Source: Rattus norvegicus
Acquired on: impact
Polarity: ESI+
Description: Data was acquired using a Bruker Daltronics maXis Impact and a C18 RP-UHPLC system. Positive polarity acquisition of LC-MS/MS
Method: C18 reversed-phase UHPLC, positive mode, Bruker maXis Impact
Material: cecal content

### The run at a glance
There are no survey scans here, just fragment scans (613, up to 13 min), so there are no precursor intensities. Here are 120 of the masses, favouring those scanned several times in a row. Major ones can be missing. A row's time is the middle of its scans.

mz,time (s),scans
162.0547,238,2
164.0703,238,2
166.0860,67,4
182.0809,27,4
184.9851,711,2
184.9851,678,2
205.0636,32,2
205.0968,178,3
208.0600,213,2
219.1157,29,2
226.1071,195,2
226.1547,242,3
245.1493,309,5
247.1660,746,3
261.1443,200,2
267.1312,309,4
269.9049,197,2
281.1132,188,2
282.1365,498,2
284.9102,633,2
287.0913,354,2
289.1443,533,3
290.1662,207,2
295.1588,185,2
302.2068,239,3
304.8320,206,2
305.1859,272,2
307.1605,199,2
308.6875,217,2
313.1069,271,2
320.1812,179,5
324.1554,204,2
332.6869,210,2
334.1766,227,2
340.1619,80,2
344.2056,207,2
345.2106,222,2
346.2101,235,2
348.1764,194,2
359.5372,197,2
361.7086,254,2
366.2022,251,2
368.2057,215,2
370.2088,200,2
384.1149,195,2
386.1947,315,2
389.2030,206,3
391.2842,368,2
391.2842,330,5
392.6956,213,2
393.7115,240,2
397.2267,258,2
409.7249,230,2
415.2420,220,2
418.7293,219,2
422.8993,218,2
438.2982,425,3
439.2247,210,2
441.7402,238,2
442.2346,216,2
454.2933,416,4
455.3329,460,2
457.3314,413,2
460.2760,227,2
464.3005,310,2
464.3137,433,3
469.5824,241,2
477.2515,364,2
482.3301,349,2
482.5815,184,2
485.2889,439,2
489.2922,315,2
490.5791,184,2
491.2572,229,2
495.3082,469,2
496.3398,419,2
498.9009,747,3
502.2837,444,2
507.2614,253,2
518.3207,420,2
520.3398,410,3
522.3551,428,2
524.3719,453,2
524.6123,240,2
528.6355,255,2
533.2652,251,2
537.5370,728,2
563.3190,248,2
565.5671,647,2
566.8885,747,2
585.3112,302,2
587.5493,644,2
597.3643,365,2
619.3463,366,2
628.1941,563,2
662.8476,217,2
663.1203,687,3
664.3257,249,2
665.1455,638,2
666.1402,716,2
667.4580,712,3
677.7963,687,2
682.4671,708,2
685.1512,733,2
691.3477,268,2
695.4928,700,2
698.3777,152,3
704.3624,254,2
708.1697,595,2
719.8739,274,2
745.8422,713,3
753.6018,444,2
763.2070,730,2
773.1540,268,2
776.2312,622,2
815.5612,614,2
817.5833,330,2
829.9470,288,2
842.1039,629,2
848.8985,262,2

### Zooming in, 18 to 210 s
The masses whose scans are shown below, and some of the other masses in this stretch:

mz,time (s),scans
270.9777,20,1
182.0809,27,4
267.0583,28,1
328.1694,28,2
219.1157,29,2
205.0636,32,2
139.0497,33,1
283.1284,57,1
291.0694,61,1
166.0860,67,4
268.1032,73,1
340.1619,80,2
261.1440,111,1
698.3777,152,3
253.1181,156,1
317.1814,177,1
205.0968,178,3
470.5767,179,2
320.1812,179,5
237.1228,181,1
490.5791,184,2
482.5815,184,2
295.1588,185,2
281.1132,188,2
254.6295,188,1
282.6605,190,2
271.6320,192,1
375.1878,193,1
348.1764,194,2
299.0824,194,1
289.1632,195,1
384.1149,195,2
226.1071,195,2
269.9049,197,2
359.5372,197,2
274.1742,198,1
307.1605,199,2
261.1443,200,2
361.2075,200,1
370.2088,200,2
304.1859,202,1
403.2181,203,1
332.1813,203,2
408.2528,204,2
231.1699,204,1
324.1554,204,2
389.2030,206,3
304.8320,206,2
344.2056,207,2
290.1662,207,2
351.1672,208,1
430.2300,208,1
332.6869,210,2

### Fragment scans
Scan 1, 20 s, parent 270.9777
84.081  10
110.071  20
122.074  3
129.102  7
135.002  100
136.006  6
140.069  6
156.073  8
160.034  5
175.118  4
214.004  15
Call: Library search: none. No confident formula.

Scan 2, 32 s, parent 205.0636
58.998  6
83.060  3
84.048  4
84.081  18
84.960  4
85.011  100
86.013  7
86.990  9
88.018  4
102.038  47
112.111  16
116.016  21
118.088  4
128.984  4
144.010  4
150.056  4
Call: C7H13N2O3S+; most likely C7H12N2O3S as [M+H]+. No structure assigned. (p = 0.94). Class: Carboxylic acids and derivatives.
Candidates for C7H12N2O3S [M+H]+, with the chance of each:
- C=CSCC(N)C(=O)NCC(=O)O (in silico), p=18%
- 2-[(2-methyl-1,3-thiazolidine-4-carbonyl)amino]acetic acid, CC1NC(C(=O)NCC(=O)O)CS1, p=6%
- something else, p=76%
Peaks:
- 84.081 C5H10N+ (C2H3NO3S lost)
- 85.011 C4H5S+ (C3H8N2O3 lost)
- 86.990 C3H3OS+ (C4H10N2O2 lost)
- 102.038 C4H8NS+ (C3H5NO3 lost)
- 116.016 C4H6NOS+ (C3H7NO2 lost)

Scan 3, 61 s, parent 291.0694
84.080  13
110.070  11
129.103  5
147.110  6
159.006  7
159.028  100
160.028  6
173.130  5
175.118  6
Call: Likely Inosine, O=c1nc[nH]c2c1ncn2C1OC(CO)C(O)C1O (C10H12N4O5, [M+Na]+). (p = 0.70). Class: Purine nucleosides.
Candidates for C10H12N4O5 [M+Na]+, with the chance of each:
- Inosine, O=c1nc[nH]c2c1ncn2C1OC(CO)C(O)C1O, p=70%
- Allopurinol riboside, OCC1OC(n2ncc3c(O)ncnc32)C(O)C1O, p=4%
- something else, p=26%
Peaks:
- 84.080 C5H10N+
- 159.028 C5H4N4NaO+ (C5H8O4 lost)

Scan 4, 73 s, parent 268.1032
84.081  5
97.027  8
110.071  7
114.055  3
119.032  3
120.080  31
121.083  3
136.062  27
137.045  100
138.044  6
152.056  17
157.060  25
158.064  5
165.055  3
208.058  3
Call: C10H14N5O4+; most likely C10H13N5O4 as [M+H]+. No structure assigned. (p = 0.97). Class: Purine nucleosides.
Candidates for C10H13N5O4 [M+H]+, with the chance of each:
- Adenosine, Nc1ncnc2c1ncn2C1OC(CO)C(O)C1O, p=26%
- something else, p=74%
Peaks:
- 84.081 C5H10N+ (C5H4N4O4 lost)
- 110.071 C5H8N3+ (C5H6N2O4 lost)
- 120.080 C8H10N+ (C2H4N4O4 lost)
- 137.045 C5H5N4O+ (C5H9NO3 lost)
- 152.056 C5H6N5O+ (C5H8O3 lost)
- 157.060 C6H9N2O3+ (C4H5N3O lost)

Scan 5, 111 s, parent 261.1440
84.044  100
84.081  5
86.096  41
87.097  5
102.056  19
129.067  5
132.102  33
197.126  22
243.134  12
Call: C11H21N2O5+; most likely C11H20N2O5 as [M+H]+. No structure assigned. (p = 1.00). Class: Carboxylic acids and derivatives.
Candidates for C11H20N2O5 [M+H]+, with the chance of each:
- Glu-Leu, CC(C)CC(NC(=O)C(N)CCC(=O)O)C(=O)O, p=50%
- glutamylisoleucine, CCC(C)C(NC(=O)C(N)CCC(=O)O)C(=O)O, p=4%
- something else, p=46%
Peaks:
- 84.044 C4H6NO+ (C7H15NO4 lost)
- 84.081 C5H10N+ (C6H11NO5 lost)
- 86.096 C5H12N+ (C6H9NO5 lost)
- 132.102 C6H14NO2+ (C5H7NO3 lost)
- 243.134 C11H19N2O4+ (H2O lost)

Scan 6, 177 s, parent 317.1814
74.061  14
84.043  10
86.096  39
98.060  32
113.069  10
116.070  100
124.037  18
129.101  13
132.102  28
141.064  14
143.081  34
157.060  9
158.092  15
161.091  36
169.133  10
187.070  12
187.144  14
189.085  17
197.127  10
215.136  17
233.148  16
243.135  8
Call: C13H25N4O5+; most likely C13H24N4O5 as [M+H]+. No structure assigned. (p = 0.93).
Peaks:
- 86.096 C5H12N+
- 98.060 C5H8NO+
- 116.070 C5H10NO2+
- 129.101 C6H13N2O+ (C7H12N2O4 lost)
- 132.102 C6H14NO2+ (C7H11N3O3 lost)
- 143.081 C6H11N2O2+ (C7H14N2O3 lost)
- 157.060 C6H9N2O3+ (C7H16N2O2 lost)
- 158.092 C6H12N3O2+ (C7H13NO3 lost)
- 161.091 C6H13N2O3+ (C7H12N2O2 lost)
- 169.133 C9H17N2O+ (C4H8N2O4 lost)
- 187.144 C9H19N2O2+ (C4H6N2O3 lost)
- 197.127 C10H17N2O2+ (C3H8N2O3 lost)
- 233.148 C10H21N2O4+ (C3H4N2O lost)

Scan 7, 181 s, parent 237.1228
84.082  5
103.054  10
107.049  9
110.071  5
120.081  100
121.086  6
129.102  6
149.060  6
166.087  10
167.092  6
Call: C12H17N2O3+; most likely C12H16N2O3 as [M+H]+. No structure assigned. (p = 0.96). Class: Carboxylic acids and derivatives.
Candidates for C12H16N2O3 [M+H]+, with the chance of each:
- 2-(ethylcarbamoylamino)-3-phenylpropanoic acid, CCNC(=O)NC(Cc1ccccc1)C(=O)O, p=14%
- Ala-phe, CC(N)C(=O)NC(Cc1ccccc1)C(=O)O, p=11%
- beta-Ala-Phe, NCCC(=O)NC(Cc1ccccc1)C(=O)O, p=5%
- something else, p=70%
Peaks:
- 103.054 C8H7+ (C4H10N2O3 lost)
- 107.049 C7H7O+ (C5H10N2O2 lost)
- 120.081 C8H10N+ (C4H7NO3 lost)
- 129.102 C6H13N2O+ (C6H4O2 lost)
- 149.060 C9H9O2+ (C3H8N2O lost)
- 166.087 C9H12NO2+ (C3H5NO lost)

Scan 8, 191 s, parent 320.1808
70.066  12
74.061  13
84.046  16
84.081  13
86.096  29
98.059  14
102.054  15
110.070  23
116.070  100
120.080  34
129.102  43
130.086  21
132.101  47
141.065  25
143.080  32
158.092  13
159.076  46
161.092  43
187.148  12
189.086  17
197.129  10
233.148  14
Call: C13H26N3O6+; most likely C13H25N3O6 as [M+H]+. No structure assigned. (p = 0.91).
Candidates for C13H25N3O6 [M+H]+, with the chance of each:
- Ser-Thr-Ile, CCC(C)C(NC(=O)C(NC(=O)C(N)CO)C(C)O)C(=O)O, p=8%
- Ser-Thr-Leu, CC(C)CC(NC(=O)C(NC(=O)C(N)CO)C(C)O)C(=O)O, p=3%
- something else, p=89%
Peaks:
- 70.066 C4H8N+
- 74.061 C3H8NO+
- 84.081 C5H10N+
- 86.096 C5H12N+
- 98.059 C5H8NO+
- 102.054 C4H8NO2+
- 110.070 C5H8N3+
- 116.070 C5H10NO2+
- 120.080 C8H10N+
- 129.102 C6H13N2O+ (C7H13NO5 lost)
- 130.086 C6H12NO2+ (C7H14N2O4 lost)
- 132.101 C6H14NO2+ (C7H12N2O4 lost)
- 141.065 C6H9N2O2+ (C7H17NO4 lost)
- 143.080 C6H11N2O2+ (C7H15NO4 lost)
- 158.092 C6H12N3O2+ (C7H14O4 lost)
- 159.076 C6H11N2O3+ (C7H15NO3 lost)
- 161.092 C6H13N2O3+ (C7H13NO3 lost)
- 189.086 C7H13N2O4+ (C6H13NO2 lost)
- 197.129 C10H17N2O2+ (C3H9NO4 lost)
- 233.148 C10H21N2O4+ (C3H5NO2 lost)

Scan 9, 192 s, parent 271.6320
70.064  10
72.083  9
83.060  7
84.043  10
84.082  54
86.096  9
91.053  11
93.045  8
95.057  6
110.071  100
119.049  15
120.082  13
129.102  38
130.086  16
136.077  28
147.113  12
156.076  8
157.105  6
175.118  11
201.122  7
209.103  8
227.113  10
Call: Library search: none. No confident formula. Low-mass fragments fit 70.064 C4H8N+.

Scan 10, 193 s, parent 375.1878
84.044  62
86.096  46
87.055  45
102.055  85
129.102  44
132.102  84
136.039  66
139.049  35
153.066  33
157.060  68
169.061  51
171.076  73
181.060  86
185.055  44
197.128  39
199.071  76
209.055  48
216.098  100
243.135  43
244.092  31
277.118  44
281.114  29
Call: C15H27N4O7+; most likely C15H26N4O7 as [M+H]+. No structure assigned. (p = 0.97).
Candidates for C15H26N4O7 [M+H]+, with the chance of each:
- Asn-Glu-Leu, CC(C)CC(NC(=O)C(CCC(=O)O)NC(=O)C(N)CC(N)=O)C(=O)O, p=13%
- Asn-Glu-Ile, CCC(C)C(NC(=O)C(CCC(=O)O)NC(=O)C(N)CC(N)=O)C(=O)O, p=9%
- something else, p=78%
Peaks:
- 84.044 C4H6NO+
- 86.096 C5H12N+
- 87.055 C3H7N2O+
- 102.055 C4H8NO2+
- 129.102 C6H13N2O+
- 132.102 C6H14NO2+
- 136.039 C7H6NO2+
- 139.049 C6H7N2O2+
- 153.066 C7H9N2O2+
- 157.060 C6H9N2O3+
- 169.061 C7H9N2O3+
- 171.076 C7H11N2O3+
- 181.060 C8H9N2O3+ (C7H18N2O4 lost)
- 185.055 C7H9N2O4+ (C8H18N2O3 lost)
- 197.128 C10H17N2O2+ (C5H10N2O5 lost)
- 199.071 C8H11N2O4+ (C7H16N2O3 lost)
- 216.098 C8H14N3O4+ (C7H13NO3 lost)
- 243.135 C14H17N3O+•
- 244.092 C9H14N3O5+ (C6H13NO2 lost)
- 277.118 C14H17N2O4+
- 281.114 C13H17N2O5+

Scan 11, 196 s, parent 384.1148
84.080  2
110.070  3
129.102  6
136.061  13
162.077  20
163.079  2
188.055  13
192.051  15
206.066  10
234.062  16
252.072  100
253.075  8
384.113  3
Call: Level 2: S-N6-succinyladenosine | C14H17N5O8 | [M+H]+ | OC(=O)C(CC(=O)O)Nc1ncnc2c1ncn2C1OC(CO)C(O)C1O. Class: Nucleosides, nucleotides, and analogues / Purine nucleosides.
Peaks:
- 136.061 C5H6N5+ protonated adenine
- 162.077 C7H8N5+
- 252.072 C9H10N5O4+ from *n1cnc2c(NC(CC(=O)O)C(=O)O)ncnc21
- 384.113 C14H18N5O8+ precursor

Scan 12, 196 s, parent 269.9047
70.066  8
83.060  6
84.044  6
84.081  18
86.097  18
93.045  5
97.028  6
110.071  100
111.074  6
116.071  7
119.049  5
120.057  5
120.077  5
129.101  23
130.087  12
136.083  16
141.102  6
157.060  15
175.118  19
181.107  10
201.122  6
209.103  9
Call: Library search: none. No confident formula.

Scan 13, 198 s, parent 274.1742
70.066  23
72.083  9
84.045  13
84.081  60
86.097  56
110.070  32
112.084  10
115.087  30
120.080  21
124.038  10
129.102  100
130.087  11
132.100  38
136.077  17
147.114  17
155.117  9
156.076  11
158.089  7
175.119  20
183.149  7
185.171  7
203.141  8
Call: C12H24N3O4+; most likely C12H23N3O4 as [M+H]+. No structure assigned. (p = 0.98).
Peaks:
- 84.045 C4H6NO+ (C8H18N2O3 lost)
- 84.081 C5H10N+ (C7H14N2O4 lost)
- 86.097 C5H12N+ (C7H12N2O4 lost)
- 115.087 C5H11N2O+ (C7H13NO3 lost)
- 120.080 C8H10N+
- 129.102 C6H13N2O+ (C6H11NO3 lost)
- 130.087 C6H12NO2+ (C6H12N2O2 lost)
- 155.117 C8H15N2O+ (C4H9NO3 lost)
- 156.076 C6H10N3O2+ (C6H14O2 lost)
- 183.149 C10H19N2O+ (C2H5NO3 lost)

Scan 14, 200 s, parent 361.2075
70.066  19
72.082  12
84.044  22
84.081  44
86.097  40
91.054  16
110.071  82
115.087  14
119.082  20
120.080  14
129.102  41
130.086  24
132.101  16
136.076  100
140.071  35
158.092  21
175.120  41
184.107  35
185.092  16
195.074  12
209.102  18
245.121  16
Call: C15H29N4O6+; most likely C15H28N4O6 as [M+H]+. No structure assigned. (p = 0.89).
Peaks:
- 84.044 C4H6NO+
- 84.081 C5H10N+
- 86.097 C5H12N+
- 91.054 C7H7+
- 110.071 C5H8N3+
- 115.087 C5H11N2O+
- 119.082 C4H11N2O2+
- 120.080 C8H10N+
- 129.102 C6H13N2O+
- 130.086 C6H12NO2+
- 132.101 C6H14NO2+
- 136.076 C8H10NO+
- 140.071 C7H10NO2+
- 158.092 C6H12N3O2+
- 184.107 C8H14N3O2+ (C7H15NO4 lost)
- 185.092 C8H13N2O3+ (C7H16N2O3 lost)
- 209.102 C8H17O6+ (C7H12N4 lost)

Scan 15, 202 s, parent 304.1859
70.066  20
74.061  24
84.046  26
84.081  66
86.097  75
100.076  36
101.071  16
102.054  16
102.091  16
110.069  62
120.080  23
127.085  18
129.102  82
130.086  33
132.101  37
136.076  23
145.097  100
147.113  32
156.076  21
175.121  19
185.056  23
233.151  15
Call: C13H26N3O5+; most likely C13H25N3O5 as [M+H]+. No structure assigned. (p = 0.96).
Candidates for C13H25N3O5 [M+H]+, with the chance of each:
- Thr-Ala-Leu, CC(C)CC(NC(=O)C(C)NC(=O)C(N)C(C)O)C(=O)O, p=7%
- Thr-Ala-Ile, CCC(C)C(NC(=O)C(C)NC(=O)C(N)C(C)O)C(=O)O, p=6%
- something else, p=87%
Peaks:
- 84.081 C5H10N+
- 86.097 C5H12N+
- 100.076 C5H10NO+
- 101.071 C4H9N2O+
- 102.054 C4H8NO2+
- 102.091 C5H12NO+
- 120.080 C8H10N+
- 129.102 C6H13N2O+ (C7H13NO4 lost)
- 130.086 C6H12NO2+ (C7H14N2O3 lost)
- 132.101 C6H14NO2+ (C7H12N2O3 lost)
- 136.076 C8H10NO+
- 145.097 C6H13N2O2+ (C7H13NO3 lost)
- 147.113 C6H15N2O2+ (C7H11NO3 lost)
- 156.076 C6H10N3O2+ (C7H16O3 lost)
- 233.151 C13H19N3O+•

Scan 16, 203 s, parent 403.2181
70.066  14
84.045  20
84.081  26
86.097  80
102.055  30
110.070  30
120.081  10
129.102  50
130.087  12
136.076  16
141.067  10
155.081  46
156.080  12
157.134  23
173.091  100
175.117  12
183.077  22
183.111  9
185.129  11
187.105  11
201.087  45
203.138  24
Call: C17H31N4O7+; most likely C17H30N4O7 as [M+H]+. No structure assigned. (p = 0.95).
Peaks:
- 70.066 C4H8N+
- 84.045 C4H6NO+
- 84.081 C5H10N+
- 86.097 C5H12N+
- 102.055 C4H8NO2+
- 110.070 C5H8N3+
- 120.081 C8H10N+
- 129.102 C6H13N2O+
- 130.087 C6H12NO2+
- 136.076 C8H10NO+
- 141.067 C6H9N2O2+
- 155.081 C7H11N2O2+
- 156.080 C11H10N+
- 157.134 C8H17N2O+
- 173.091 C7H13N2O3+
- 185.129 C9H17N2O2+
- 201.087 C8H13N2O4+
- 203.138 C9H19N2O3+

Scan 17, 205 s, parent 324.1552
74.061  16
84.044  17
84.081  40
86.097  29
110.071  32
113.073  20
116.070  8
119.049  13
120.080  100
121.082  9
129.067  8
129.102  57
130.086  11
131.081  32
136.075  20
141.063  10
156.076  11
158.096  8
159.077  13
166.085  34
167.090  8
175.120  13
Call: Tentatively Ala-Phe-Ser, CC(N)C(=O)NC(Cc1ccccc1)C(=O)NC(CO)C(=O)O or a related isomer (C15H21N3O5, [M+H]+). (p = 0.50).
Peaks:
- 74.061 C3H8NO+
- 84.044 C4H6NO+
- 84.081 C5H10N+
- 86.097 C5H12N+
- 110.071 C5H8N3+
- 116.070 C5H10NO2+
- 119.049 C8H7O+
- 120.080 C8H10N+
- 129.102 C6H13N2O+ (C9H9NO4 lost)
- 130.086 C6H12NO2+ (C9H10N2O3 lost)
- 131.081 C5H11N2O2+ (C10H11NO3 lost)
- 136.075 C8H10NO+ (C7H12N2O4 lost)
- 156.076 C6H10N3O2+ (C9H12O3 lost)
- 158.096 C11H12N+ (C4H10N2O5 lost)
- 159.077 C6H11N2O3+ (C9H11NO2 lost)
- 166.085 C9H12NO2+ (C6H10N2O3 lost)

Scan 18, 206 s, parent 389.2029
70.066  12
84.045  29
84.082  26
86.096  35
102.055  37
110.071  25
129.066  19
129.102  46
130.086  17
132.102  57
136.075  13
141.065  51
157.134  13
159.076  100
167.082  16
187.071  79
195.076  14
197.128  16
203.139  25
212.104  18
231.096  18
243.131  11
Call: C16H29N4O7+; most likely C16H28N4O7 as [M+H]+. No structure assigned. (p = 0.93).
Peaks:
- 70.066 C4H8N+
- 84.045 C4H6NO+
- 84.082 C5H10N+
- 86.096 C5H12N+
- 102.055 C4H8NO2+
- 110.071 C5H8N3+
- 129.066 C5H9N2O2+
- 129.102 C6H13N2O+
- 130.086 C6H12NO2+
- 132.102 C6H14NO2+
- 136.075 C8H10NO+
- 141.065 C6H9N2O2+
- 157.134 C8H17N2O+
- 159.076 C6H11N2O3+
- 187.071 C7H11N2O4+
- 195.076 C9H11N2O3+ (C7H18N2O4 lost)
- 197.128 C10H17N2O2+ (C6H12N2O5 lost)
- 203.139 C9H19N2O3+ (C7H10N2O4 lost)
- 212.104 C11H16O4+•
- 231.096 C9H15N2O5+ (C7H14N2O2 lost)

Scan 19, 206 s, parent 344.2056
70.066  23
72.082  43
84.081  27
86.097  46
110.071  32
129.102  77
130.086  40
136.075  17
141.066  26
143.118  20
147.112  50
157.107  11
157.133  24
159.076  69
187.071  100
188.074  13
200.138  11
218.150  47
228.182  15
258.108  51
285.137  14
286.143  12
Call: Ion formula probably C17H30NO6+. The call may need more than this one scan. Some main peaks are unassigned, so the spectrum may be mixed.

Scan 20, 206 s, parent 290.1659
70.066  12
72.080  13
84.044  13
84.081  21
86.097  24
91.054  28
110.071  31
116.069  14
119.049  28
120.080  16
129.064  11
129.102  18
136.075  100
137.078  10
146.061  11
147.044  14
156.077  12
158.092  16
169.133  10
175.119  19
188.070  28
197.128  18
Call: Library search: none. Tentative formulas, best first: C16H21FN3O+, score 0.86. Top candidate: [M+H]+ of C16H20FN3O. If C16H21FN3O+: fragment formulas: 169.133 C9H17N2O+, 136.075 C8H10NO+, 129.102 C6H13N2O+, 120.080 C8H10N+, 119.049 C8H7O+, 110.071 C5H8N3+, 84.081 C5H10N+, 84.044 C4H6NO+, 72.080 C4H10N+, 70.066 C4H8N+.

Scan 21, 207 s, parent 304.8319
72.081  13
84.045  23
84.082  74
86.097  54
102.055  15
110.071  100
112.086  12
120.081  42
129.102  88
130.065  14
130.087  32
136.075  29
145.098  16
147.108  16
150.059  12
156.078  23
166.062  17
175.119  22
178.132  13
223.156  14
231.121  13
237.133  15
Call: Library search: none. No confident formula. Low-mass fragments fit 102.055 C4H8NO2+, 86.097 C5H12N+, 84.045 C4H6NO+, 72.081 C4H10N+.

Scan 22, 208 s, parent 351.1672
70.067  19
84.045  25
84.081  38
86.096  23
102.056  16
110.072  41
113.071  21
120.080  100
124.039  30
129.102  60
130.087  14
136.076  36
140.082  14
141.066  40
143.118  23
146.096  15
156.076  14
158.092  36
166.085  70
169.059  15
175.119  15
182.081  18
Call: C16H23N4O5+; most likely C16H22N4O5 as [M+H]+. No structure assigned. (p = 0.96).
Candidates for C16H22N4O5 [M+H]+, with the chance of each:
- Asn-Ala-Phe, CC(NC(=O)C(N)CC(N)=O)C(=O)NC(Cc1ccccc1)C(=O)O, p=16%
- Ala-Asn-Phe, CC(N)C(=O)NC(CC(N)=O)C(=O)NC(Cc1ccccc1)C(=O)O, p=3%
- something else, p=81%
Peaks:
- 84.045 C4H6NO+
- 84.081 C5H10N+
- 86.096 C5H12N+
- 110.072 C5H8N3+
- 113.071 C5H9N2O+
- 120.080 C8H10N+
- 124.039 C6H6NO2+
- 129.102 C6H13N2O+
- 130.087 C6H12NO2+
- 136.076 C8H10NO+
- 140.082 C6H10N3O+
- 141.066 C6H9N2O2+
- 143.118 C7H15N2O+
- 146.096 C10H12N+
- 156.076 C6H10N3O2+ (C10H13NO3 lost)
- 158.092 C6H12N3O2+ (C10H11NO3 lost)
- 166.085 C9H12NO2+ (C7H11N3O3 lost)
- 175.119 C6H15N4O2+ (C10H8O3 lost)
- 182.081 C9H12NO3+ (C7H11N3O2 lost)

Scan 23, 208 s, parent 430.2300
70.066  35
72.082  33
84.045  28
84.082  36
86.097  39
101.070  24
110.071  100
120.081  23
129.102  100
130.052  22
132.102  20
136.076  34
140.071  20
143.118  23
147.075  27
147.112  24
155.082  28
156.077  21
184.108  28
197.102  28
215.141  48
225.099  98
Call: Composition C18H32N5O7+; not identified further. This ion alone may not settle the call. (p = 0.93).
Peaks:
- 70.066 C4H8N+
- 84.045 C4H6NO+
- 84.082 C5H10N+
- 86.097 C5H12N+
- 101.070 C4H9N2O+
- 110.071 C5H8N3+
- 120.081 C8H10N+
- 129.102 C6H13N2O+
- 130.052 C8H6N2+•
- 132.102 C6H14NO2+
- 136.076 C8H10NO+
- 140.071 C7H10NO2+
- 143.118 C7H15N2O+
- 147.112 C6H15N2O2+
- 155.082 C7H11N2O2+
- 184.108 C8H14N3O2+
- 215.141 C13H17N3+•
- 225.099 C9H13N4O3+

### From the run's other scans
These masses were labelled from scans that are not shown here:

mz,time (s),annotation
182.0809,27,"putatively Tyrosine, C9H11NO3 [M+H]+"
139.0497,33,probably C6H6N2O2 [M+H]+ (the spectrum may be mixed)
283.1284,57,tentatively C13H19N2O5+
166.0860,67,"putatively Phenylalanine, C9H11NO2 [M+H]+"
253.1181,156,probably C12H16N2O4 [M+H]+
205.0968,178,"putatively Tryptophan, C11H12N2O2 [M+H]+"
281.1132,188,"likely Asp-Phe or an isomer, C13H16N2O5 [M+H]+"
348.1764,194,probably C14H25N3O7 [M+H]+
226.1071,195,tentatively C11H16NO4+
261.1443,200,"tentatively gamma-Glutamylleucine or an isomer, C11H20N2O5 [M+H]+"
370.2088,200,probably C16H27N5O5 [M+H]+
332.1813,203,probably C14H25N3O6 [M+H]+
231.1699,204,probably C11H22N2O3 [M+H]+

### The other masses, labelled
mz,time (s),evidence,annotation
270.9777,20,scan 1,unknown
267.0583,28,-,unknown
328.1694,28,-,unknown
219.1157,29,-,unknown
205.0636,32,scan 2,probably C7H12N2O3S [M+H]+
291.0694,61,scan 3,"likely Inosine, C10H12N4O5 [M+Na]+"
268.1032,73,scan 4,probably C10H13N5O4 [M+H]+
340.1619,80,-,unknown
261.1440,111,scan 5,probably C11H20N2O5 [M+H]+
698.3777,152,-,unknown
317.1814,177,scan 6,probably C13H24N4O5 [M+H]+
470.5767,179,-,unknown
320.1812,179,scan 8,probably C13H25N3O6 [M+H]+
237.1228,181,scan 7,probably C12H16N2O3 [M+H]+
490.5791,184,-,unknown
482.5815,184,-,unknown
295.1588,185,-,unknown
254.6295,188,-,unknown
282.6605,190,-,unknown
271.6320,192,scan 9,unknown
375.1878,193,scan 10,probably C15H26N4O7 [M+H]+
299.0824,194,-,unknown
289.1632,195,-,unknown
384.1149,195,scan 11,"putatively S-N6-succinyladenosine, C14H17N5O8 [M+H]+"
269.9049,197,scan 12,unknown
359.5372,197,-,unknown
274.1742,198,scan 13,probably C12H23N3O4 [M+H]+
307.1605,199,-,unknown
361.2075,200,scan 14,probably C15H28N4O6 [M+H]+
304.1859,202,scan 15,probably C13H25N3O5 [M+H]+
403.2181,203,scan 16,probably C17H30N4O7 [M+H]+
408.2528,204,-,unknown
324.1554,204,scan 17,"tentatively Ala-Phe-Ser or an isomer, C15H21N3O5 [M+H]+"
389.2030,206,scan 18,probably C16H28N4O7 [M+H]+
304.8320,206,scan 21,unknown
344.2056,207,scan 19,tentatively C17H30NO6+ (the spectrum may be mixed)
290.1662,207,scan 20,unknown
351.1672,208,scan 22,probably C16H22N4O5 [M+H]+
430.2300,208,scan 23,probably C18H32N5O7+
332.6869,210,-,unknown